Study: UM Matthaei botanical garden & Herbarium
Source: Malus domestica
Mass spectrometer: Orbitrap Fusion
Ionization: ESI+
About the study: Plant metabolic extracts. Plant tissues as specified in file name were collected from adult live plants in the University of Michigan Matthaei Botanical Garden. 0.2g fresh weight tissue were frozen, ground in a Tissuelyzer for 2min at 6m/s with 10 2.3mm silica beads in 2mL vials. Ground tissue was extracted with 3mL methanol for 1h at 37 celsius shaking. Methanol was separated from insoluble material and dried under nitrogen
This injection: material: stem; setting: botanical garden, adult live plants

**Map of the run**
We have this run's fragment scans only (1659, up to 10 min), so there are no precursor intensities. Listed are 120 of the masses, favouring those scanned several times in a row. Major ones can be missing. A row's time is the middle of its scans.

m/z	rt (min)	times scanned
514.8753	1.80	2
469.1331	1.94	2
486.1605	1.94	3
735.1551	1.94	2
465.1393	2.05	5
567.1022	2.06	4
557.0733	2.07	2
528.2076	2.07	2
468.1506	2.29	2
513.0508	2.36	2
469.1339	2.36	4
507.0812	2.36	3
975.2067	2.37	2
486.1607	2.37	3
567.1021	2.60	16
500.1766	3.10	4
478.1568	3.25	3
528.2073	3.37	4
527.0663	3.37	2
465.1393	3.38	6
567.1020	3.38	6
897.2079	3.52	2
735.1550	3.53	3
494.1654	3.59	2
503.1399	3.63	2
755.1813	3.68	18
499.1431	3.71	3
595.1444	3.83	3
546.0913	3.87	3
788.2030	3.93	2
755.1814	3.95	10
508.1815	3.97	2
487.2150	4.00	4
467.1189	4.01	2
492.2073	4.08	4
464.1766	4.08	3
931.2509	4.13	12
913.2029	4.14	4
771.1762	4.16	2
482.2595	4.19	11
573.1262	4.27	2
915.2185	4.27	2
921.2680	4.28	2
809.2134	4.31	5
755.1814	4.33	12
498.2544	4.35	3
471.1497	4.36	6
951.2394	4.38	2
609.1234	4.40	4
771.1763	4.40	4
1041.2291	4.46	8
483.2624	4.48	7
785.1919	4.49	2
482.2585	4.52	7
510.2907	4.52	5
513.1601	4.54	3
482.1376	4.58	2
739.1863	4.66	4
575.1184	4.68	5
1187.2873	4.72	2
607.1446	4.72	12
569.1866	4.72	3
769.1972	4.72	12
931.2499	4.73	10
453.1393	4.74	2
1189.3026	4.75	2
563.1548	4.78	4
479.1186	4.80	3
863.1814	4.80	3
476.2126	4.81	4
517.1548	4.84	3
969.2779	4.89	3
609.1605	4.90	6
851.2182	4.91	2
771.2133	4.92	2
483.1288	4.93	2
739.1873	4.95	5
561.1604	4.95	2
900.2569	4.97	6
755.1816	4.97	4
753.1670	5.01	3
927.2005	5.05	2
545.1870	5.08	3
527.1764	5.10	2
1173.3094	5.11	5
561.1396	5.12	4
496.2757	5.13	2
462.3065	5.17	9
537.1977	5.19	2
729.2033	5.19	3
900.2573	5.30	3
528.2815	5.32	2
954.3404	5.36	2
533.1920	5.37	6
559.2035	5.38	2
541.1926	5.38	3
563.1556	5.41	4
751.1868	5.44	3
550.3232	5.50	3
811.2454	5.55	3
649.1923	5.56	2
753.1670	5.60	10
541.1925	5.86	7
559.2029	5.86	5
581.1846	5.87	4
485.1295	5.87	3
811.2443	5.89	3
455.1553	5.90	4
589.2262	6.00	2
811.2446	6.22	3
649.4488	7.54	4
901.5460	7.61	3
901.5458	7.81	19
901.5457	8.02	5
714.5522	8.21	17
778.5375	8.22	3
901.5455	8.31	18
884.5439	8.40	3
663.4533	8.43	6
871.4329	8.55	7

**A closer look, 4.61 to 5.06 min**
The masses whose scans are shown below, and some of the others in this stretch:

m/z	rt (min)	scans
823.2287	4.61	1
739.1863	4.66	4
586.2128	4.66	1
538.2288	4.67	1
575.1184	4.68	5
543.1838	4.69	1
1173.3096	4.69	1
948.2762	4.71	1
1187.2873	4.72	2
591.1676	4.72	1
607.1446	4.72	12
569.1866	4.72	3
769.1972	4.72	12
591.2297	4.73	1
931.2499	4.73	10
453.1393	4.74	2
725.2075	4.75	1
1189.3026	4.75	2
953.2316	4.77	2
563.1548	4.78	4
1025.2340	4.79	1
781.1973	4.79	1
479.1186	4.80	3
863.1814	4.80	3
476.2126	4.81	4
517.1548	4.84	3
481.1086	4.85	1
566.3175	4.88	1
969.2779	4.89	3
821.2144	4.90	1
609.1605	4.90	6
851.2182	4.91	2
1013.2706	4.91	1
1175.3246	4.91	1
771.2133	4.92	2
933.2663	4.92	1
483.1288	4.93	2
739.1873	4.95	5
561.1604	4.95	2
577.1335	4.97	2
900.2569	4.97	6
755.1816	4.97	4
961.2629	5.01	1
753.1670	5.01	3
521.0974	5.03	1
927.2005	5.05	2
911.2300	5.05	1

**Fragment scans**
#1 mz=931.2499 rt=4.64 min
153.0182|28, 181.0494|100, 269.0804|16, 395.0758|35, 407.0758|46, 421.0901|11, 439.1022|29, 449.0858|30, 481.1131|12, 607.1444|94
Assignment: Tentative composition C43H47O23+.
Assigned peaks: 153.0182 = C7H5O4+; 181.0494 = C9H9O4+; 269.0804 = C16H13O4+; 395.0758 = C21H15O8+; 407.0758 = C22H15O8+; 421.0901 = C23H17O8+; 439.1022 = C23H19O9+; 449.0858 = C24H17O9+; 481.1131 = C25H21O10+; 607.1444 = C31H27O13+

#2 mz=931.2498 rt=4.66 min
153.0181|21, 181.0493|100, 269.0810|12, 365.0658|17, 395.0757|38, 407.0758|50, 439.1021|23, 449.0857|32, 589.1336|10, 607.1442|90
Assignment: Tentative composition C43H47O23+.
Assigned peaks: 153.0181 = C7H5O4+; 181.0493 = C9H9O4+; 269.0810 = C16H13O4+; 365.0658 = C20H13O7+; 395.0757 = C21H15O8+; 407.0758 = C22H15O8+; 439.1021 = C23H19O9+; 449.0857 = C24H17O9+; 589.1336 = C31H25O12+; 607.1442 = C31H27O13+

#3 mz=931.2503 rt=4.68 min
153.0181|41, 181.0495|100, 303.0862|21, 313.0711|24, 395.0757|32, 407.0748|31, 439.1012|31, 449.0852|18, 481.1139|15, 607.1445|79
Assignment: Tentative composition C43H47O23+.
Assigned peaks: 153.0181 = C7H5O4+; 181.0495 = C9H9O4+; 303.0862 = C16H15O6+; 313.0711 = C17H13O6+; 395.0757 = C21H15O8+; 407.0748 = C22H15O8+; 439.1012 = C23H19O9+; 449.0852 = C24H17O9+; 481.1139 = C25H21O10+; 607.1445 = C31H27O13+

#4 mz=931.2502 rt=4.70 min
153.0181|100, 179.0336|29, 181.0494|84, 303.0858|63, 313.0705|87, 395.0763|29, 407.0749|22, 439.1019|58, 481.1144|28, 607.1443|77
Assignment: Tentative composition C43H47O23+.
Assigned peaks: 153.0181 = C7H5O4+; 179.0336 = C9H7O4+; 181.0494 = C9H9O4+; 303.0858 = C16H15O6+; 313.0705 = C17H13O6+; 395.0763 = C21H15O8+; 407.0749 = C22H15O8+; 439.1019 = C23H19O9+; 481.1144 = C25H21O10+; 607.1443 = C31H27O13+

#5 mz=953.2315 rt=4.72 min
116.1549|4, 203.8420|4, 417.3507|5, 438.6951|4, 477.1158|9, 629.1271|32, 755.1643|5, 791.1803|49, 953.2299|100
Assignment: Tentative composition C43H46NaO23+. This ion alone may not settle the call.
Assigned peaks: 477.1158 = C24H22NaO9+; 629.1271 = C31H26NaO13+; 791.1803 = C37H36NaO18+ loss of C6H10O5; 953.2299 = C43H46NaO23+ (precursor)

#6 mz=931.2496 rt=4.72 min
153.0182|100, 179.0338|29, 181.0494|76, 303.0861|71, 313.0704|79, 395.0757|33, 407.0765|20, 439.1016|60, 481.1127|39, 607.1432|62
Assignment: Tentative composition C43H47O23+.
Assigned peaks: 153.0182 = C7H5O4+; 179.0338 = C9H7O4+; 181.0494 = C9H9O4+; 303.0861 = C16H15O6+; 313.0704 = C17H13O6+; 395.0757 = C21H15O8+; 407.0765 = C22H15O8+; 439.1016 = C23H19O9+; 481.1127 = C25H21O10+; 607.1432 = C31H27O13+

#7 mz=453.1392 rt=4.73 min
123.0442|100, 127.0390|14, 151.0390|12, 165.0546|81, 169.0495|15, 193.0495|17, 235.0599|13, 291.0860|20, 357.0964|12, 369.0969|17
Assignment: [M+H]+ of C21H24O11; probably Aspalathin, O=C(CCc1ccc(O)c(O)c1)c1c(O)cc(O)c(C2OC(CO)C(O)C(O)C2O)c1O or a near isomer.
Possible structures for C21H24O11 [M+H]+ (probability): 0.22 Aspalathin, O=C(CCc1ccc(O)c(O)c1)c1c(O)cc(O)c(C2OC(CO)C(O)C(O)C2O)c1O; 0.78 something else
Assigned peaks: 123.0442 = C7H7O2+; 127.0390 = C6H7O3+; 151.0390 = C8H7O3+; 165.0546 = C9H9O3+; 169.0495 = C8H9O4+; 193.0495 = C10H9O4+; 235.0599 = C12H11O5+; 291.0860 = C15H15O6+ loss of C6H10O5; 357.0964 = C19H17O7+; 369.0969 = C20H17O7+

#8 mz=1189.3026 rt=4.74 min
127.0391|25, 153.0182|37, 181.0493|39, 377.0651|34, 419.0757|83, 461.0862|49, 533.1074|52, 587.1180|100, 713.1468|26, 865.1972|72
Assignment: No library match. No formula scored well. Mass differences fit C12H20O10 to 865.1972. By mass alone: 127.0391 C6H7O3+.

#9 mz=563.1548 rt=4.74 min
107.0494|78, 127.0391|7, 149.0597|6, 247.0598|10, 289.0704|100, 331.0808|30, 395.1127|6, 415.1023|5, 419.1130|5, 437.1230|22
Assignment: Likely formula C30H26O11 ([M+H]+, ion C30H27O11+).
Assigned peaks: 107.0494 = C7H7O+; 127.0391 = C6H7O3+; 149.0597 = C9H9O2+; 247.0598 = C13H11O5+; 289.0704 = C15H13O6+; 331.0808 = C17H15O7+; 395.1127 = C22H19O7+ loss of C8H8O4; 415.1023 = C21H19O9+ loss of C9H8O2; 419.1130 = C24H19O7+ loss of C6H8O4; 437.1230 = C24H21O8+ loss of C6H6O3

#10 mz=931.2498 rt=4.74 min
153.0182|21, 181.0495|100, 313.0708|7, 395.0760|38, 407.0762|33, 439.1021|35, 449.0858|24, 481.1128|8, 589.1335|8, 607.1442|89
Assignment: Tentative composition C43H47O23+.
Assigned peaks: 153.0182 = C7H5O4+; 181.0495 = C9H9O4+; 313.0708 = C17H13O6+; 395.0760 = C21H15O8+; 407.0762 = C22H15O8+; 439.1021 = C23H19O9+; 449.0858 = C24H17O9+; 481.1128 = C25H21O10+; 589.1335 = C31H25O12+; 607.1442 = C31H27O13+

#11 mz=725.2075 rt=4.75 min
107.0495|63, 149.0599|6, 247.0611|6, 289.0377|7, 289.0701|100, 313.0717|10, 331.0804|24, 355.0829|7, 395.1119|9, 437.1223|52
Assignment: Likely formula C36H36O16 ([M+H]+, ion C36H37O16+). Likely class: Flavonoids.
Assigned peaks: 107.0495 = C7H7O+; 149.0599 = C9H9O2+; 247.0611 = C13H11O5+; 289.0701 = C15H13O6+; 313.0717 = C17H13O6+; 331.0804 = C17H15O7+; 355.0829 = C19H15O7+; 395.1119 = C22H19O7+; 437.1223 = C24H21O8+

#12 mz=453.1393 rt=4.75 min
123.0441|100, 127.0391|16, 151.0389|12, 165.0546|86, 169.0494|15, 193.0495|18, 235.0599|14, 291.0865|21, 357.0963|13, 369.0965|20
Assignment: [M+H]+ of C21H24O11; probably Aspalathin, O=C(CCc1ccc(O)c(O)c1)c1c(O)cc(O)c(C2OC(CO)C(O)C(O)C2O)c1O or a near isomer.
Possible structures for C21H24O11 [M+H]+ (probability): 0.22 Aspalathin, O=C(CCc1ccc(O)c(O)c1)c1c(O)cc(O)c(C2OC(CO)C(O)C(O)C2O)c1O; 0.78 something else
Assigned peaks: 123.0441 = C7H7O2+; 127.0391 = C6H7O3+; 151.0389 = C8H7O3+; 165.0546 = C9H9O3+; 169.0494 = C8H9O4+; 193.0495 = C10H9O4+; 235.0599 = C12H11O5+; 291.0865 = C15H15O6+ loss of C6H10O5; 357.0963 = C19H17O7+; 369.0965 = C20H17O7+

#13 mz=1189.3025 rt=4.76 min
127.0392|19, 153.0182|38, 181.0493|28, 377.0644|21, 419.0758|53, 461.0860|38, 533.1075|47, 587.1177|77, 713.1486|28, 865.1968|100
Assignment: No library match. No formula scored well. Mass differences fit C12H20O10 to 865.1968. By mass alone: 127.0392 C6H7O3+.

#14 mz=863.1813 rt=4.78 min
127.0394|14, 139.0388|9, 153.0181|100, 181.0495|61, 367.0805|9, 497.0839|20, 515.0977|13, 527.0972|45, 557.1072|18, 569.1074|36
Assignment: Tentative composition C45H35O18+.
Assigned peaks: 127.0394 = C6H7O3+; 139.0388 = C7H7O3+; 153.0181 = C7H5O4+; 181.0495 = C9H9O4+; 367.0805 = C20H15O7+; 515.0977 = C28H19O10+; 527.0972 = C29H19O10+; 557.1072 = C30H21O11+; 569.1074 = C31H21O11+

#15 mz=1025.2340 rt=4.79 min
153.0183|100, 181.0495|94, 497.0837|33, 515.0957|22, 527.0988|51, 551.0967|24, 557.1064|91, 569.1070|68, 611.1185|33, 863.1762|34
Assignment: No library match. No formula scored well.

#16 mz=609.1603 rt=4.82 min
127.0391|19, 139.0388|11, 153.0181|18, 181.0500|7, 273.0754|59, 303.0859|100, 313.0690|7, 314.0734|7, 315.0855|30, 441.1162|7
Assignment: Likely formula C31H28O13 ([M+H]+, ion C31H29O13+). Likely class: Flavonoids.
Assigned peaks: 127.0391 = C6H7O3+; 139.0388 = C7H7O3+; 153.0181 = C7H5O4+; 181.0500 = C9H9O4+; 273.0754 = C15H13O5+; 303.0859 = C16H15O6+; 315.0855 = C17H15O6+; 441.1162 = C23H21O9+ loss of C8H8O4

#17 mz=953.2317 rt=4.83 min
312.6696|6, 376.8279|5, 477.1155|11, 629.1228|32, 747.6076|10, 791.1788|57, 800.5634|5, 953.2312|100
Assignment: Tentative composition C43H46NaO23+. This ion alone may not settle the call.
Assigned peaks: 477.1155 = C24H22NaO9+; 629.1228 = C22H29O21+; 791.1788 = C37H36NaO18+ loss of C6H10O5; 953.2312 = C43H46NaO23+ (precursor)

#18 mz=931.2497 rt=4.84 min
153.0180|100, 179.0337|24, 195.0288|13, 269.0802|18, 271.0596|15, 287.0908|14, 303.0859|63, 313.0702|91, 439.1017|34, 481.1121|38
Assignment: Tentative composition C43H47O23+.
Assigned peaks: 153.0180 = C7H5O4+; 179.0337 = C9H7O4+; 195.0288 = C9H7O5+; 269.0802 = C16H13O4+; 271.0596 = C15H11O5+; 287.0908 = C16H15O5+; 303.0859 = C16H15O6+; 313.0702 = C17H13O6+; 439.1017 = C23H19O9+; 481.1121 = C25H21O10+

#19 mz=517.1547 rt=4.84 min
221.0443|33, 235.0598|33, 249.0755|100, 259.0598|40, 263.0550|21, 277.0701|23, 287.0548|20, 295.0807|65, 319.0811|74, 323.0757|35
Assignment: Ion formula C22H29O14+; adduct and structure open.
Assigned peaks: 221.0443 = C11H9O5+; 235.0598 = C12H11O5+; 249.0755 = C13H13O5+; 259.0598 = C14H11O5+; 263.0550 = C13H11O6+; 277.0701 = C14H13O6+; 295.0807 = C14H15O7+; 319.0811 = C16H15O7+ loss of C6H14O7; 323.0757 = C15H15O8+ loss of C7H14O6

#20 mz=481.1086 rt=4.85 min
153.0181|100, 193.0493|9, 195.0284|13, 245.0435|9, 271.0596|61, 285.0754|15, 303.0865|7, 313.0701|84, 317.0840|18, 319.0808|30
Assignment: Tentative composition C32H17O5+. Possibly formed in the source.

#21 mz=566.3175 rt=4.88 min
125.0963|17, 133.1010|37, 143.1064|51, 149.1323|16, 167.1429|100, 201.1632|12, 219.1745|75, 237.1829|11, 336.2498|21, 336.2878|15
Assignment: Likely formula C26H44O12 ([M+NH4]+, ion C26H48NO12+).
Assigned peaks: 125.0963 = C8H13O+; 133.1010 = C10H13+; 143.1064 = C8H15O2+; 149.1323 = C11H17+; 167.1429 = C11H19O+; 201.1632 = C15H21+; 219.1745 = C15H23O+

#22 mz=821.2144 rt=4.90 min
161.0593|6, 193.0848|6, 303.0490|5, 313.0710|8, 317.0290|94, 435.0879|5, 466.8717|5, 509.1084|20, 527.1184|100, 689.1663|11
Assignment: Likely formula C37H40O21 ([M+H]+, ion C37H41O21+). A better scan would help confirm this.
Assigned peaks: 161.0593 = C10H9O2+; 303.0490 = C15H11O7+; 313.0710 = C17H13O6+; 317.0290 = C15H9O8+; 435.0879 = C27H15O6+; 509.1084 = C26H21O11+; 527.1184 = C26H23O12+

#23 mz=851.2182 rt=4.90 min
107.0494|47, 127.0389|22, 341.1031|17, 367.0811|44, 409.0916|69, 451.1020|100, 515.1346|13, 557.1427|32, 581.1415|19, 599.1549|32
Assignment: Tentative composition C45H39O17+.
Assigned peaks: 107.0494 = C7H7O+; 127.0389 = C6H7O3+; 341.1031 = C19H17O6+; 367.0811 = C20H15O7+; 409.0916 = C22H17O8+; 451.1020 = C24H19O9+; 515.1346 = C29H23O9+; 557.1427 = C31H25O10+; 599.1549 = C33H27O11+

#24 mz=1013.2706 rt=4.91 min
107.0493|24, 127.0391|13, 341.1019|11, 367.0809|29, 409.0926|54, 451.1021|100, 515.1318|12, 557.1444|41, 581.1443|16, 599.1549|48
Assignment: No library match. No formula scored well. By mass alone: 127.0391 C6H7O3+, 107.0493 C7H7O+.

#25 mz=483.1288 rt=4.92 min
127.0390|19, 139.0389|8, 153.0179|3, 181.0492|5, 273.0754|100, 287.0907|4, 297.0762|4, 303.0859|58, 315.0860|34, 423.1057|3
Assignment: Ion formula C25H23O10+; adduct and structure open.
Assigned peaks: 127.0390 = C6H7O3+; 139.0389 = C7H7O3+; 181.0492 = C9H9O4+; 273.0754 = C15H13O5+; 297.0762 = C17H13O5+ loss of C8H10O5; 303.0859 = C16H15O6+ loss of C9H8O4; 315.0860 = C17H15O6+ loss of C8H8O4

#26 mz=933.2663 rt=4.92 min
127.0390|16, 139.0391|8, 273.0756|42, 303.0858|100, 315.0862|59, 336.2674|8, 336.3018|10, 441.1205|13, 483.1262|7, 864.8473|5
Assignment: Ion formula C43H49O23+; adduct and structure open.
Assigned peaks: 127.0390 = C6H7O3+; 139.0391 = C7H7O3+; 273.0756 = C15H13O5+; 303.0858 = C16H15O6+; 315.0862 = C17H15O6+; 441.1205 = C23H21O9+

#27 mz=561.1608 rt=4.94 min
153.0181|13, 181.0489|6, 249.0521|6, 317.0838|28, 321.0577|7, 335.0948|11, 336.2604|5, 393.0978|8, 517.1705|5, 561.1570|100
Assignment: Likely formula C25H30O13 ([M+Na]+, ion C25H30NaO13+).
Possible structures for C25H30O13 [M+Na]+ (probability): 0.15 O=C(OCc1ccccc1)c1c(O)cccc1OC1OC(COC2OCC(O)C(O)C2O)C(O)C(O)C1O (in silico); 0.08 O=C(OCc1ccccc1)c1c(O)cccc1OC1OC(COC2OCC(O)(CO)C2O)C(O)C(O)C1O; 0.77 something else
Assigned peaks: 153.0181 = C7H5O4+; 181.0489 = C9H9O4+; 249.0521 = C14H10NaO3+; 317.0838 = C11H18NaO9+; 321.0577 = C13H14NaO8+; 335.0948 = C11H20NaO10+; 393.0978 = C22H17O7+; 517.1705 = C24H30NaO11+ loss of CO2; 561.1570 = C25H30NaO13+ (precursor)

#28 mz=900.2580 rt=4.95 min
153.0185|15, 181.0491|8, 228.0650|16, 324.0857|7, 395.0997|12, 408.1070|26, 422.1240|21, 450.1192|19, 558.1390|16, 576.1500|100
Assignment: Likely formula C42H45NO21 ([M+H]+, ion C42H46NO21+).
Assigned peaks: 153.0185 = C7H5O4+; 181.0491 = C9H9O4+; 228.0650 = C13H10NO3+; 324.0857 = C18H14NO5+; 408.1070 = C22H18NO7+; 422.1240 = C23H20NO7+; 450.1192 = C24H20NO8+; 558.1390 = C30H24NO10+; 576.1500 = C30H26NO11+

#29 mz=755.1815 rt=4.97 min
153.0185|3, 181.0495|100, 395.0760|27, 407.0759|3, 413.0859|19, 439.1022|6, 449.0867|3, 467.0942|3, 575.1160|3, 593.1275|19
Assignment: Likely formula C36H34O18 ([M+H]+, ion C36H35O18+).
Assigned peaks: 181.0495 = C9H9O4+; 395.0760 = C21H15O8+; 413.0859 = C21H17O9+; 439.1022 = C23H19O9+; 593.1275 = C30H25O13+ loss of C6H10O5

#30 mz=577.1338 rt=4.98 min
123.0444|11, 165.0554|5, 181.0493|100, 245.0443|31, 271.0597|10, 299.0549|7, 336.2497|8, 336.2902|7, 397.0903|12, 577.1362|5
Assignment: Appears at about the same time as scan 27, and the two masses fit one molecule, C25H30O13, as [M+Na]+ there and [M+K]+ here. Without that clue: Likely formula C30H24O12 ([M+H]+, ion C30H25O12+).
Assigned peaks: 123.0444 = C7H7O2+; 165.0554 = C9H9O3+; 181.0493 = C9H9O4+; 245.0443 = C13H9O5+; 271.0597 = C15H11O5+; 299.0549 = C16H11O6+; 397.0903 = C21H17O8+ loss of C9H8O4; 577.1362 = C30H25O12+ (precursor)

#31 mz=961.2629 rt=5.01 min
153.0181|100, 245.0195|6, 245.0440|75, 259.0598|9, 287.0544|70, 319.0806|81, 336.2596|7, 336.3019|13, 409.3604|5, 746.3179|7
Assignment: Ion formula C44H49O24+; adduct and structure open.
Assigned peaks: 153.0181 = C7H5O4+; 245.0440 = C13H9O5+; 259.0598 = C14H11O5+; 287.0544 = C15H11O6+; 319.0806 = C16H15O7+

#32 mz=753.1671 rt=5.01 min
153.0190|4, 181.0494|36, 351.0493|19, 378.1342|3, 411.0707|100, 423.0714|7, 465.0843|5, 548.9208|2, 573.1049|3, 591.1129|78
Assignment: Tentative composition C36H33O18+.
Assigned peaks: 181.0494 = C9H9O4+; 351.0493 = C19H11O7+; 411.0707 = C21H15O9+; 423.0714 = C22H15O9+; 465.0843 = C24H17O10+; 591.1129 = C30H23O13+ loss of C6H10O5

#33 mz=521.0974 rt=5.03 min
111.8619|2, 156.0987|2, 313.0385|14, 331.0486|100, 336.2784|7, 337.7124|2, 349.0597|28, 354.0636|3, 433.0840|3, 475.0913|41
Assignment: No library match. Tentative formulas, best first: C29H17N2O8+, score 0.29; C22H27Cl2O10+, score 0.14. Mass differences fit CH2O2 to 475.0913.

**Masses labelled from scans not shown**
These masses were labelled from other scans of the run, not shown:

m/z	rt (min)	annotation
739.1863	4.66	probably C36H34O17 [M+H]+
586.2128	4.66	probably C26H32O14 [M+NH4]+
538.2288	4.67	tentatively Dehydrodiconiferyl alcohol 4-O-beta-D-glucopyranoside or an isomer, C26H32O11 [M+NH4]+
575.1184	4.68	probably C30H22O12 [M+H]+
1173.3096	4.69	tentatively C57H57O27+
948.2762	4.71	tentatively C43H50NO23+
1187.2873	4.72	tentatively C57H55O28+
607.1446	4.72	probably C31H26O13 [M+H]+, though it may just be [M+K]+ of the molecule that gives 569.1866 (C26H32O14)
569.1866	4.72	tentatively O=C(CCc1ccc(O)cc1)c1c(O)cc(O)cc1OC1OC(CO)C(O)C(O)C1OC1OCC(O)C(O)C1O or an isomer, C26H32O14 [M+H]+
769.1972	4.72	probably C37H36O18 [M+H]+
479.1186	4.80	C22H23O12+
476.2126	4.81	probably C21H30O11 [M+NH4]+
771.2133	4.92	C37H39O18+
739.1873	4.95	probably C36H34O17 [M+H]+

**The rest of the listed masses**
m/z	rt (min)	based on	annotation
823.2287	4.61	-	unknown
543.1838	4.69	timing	probably [M+Na]+ of the molecule that gives 538.2288 (C26H32O11)
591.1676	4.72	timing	probably [M+Na]+ of the molecule that gives 569.1866 (C26H32O14)
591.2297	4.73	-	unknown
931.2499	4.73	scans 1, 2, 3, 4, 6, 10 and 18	tentatively C43H47O23+
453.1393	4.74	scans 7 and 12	likely Aspalathin or an isomer, C21H24O11 [M+H]+
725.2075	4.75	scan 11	probably C36H36O16 [M+H]+
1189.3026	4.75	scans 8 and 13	unknown
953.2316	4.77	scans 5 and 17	tentatively C43H46NaO23+
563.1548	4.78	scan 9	probably C30H26O11 [M+H]+
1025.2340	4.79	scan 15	unknown
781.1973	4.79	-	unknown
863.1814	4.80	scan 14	tentatively C45H35O18+
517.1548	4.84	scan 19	C22H29O14+
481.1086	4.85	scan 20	tentatively C32H17O5+
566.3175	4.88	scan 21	probably C26H44O12 [M+NH4]+
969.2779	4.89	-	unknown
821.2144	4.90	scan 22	probably C37H40O21 [M+H]+
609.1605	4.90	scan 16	probably C31H28O13 [M+H]+
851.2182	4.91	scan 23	tentatively C45H39O17+
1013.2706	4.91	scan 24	unknown
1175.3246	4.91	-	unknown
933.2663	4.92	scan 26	C43H49O23+
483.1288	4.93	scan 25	C25H23O10+
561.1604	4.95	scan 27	probably C25H30O13 [M+Na]+
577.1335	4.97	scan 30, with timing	probably C30H24O12 [M+H]+, though it may just be [M+K]+ of the molecule that gives 561.1604 (C25H30O13)
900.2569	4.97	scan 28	probably C42H45NO21 [M+H]+
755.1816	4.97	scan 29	probably C36H34O18 [M+H]+
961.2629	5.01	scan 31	C44H49O24+
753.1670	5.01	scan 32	tentatively C36H33O18+
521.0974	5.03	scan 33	unknown
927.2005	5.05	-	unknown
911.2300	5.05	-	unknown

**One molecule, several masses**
- At 4.67 min, 2 masses probably come from one molecule, tentatively Dehydrodiconiferyl alcohol 4-O-beta-D-glucopyranoside or an isomer (C26H32O11): 538.2288 [M+NH4]+ and 543.1838 [M+Na]+.
- At 4.72 min, 2 masses probably come from one molecule, tentatively O=C(CCc1ccc(O)cc1)c1c(O)cc(O)cc1OC1OC(CO)C(O)C(O)C1OC1OCC(O)C(O)C1O or an isomer (C26H32O14): 569.1866 [M+H]+ and 591.1676 [M+Na]+.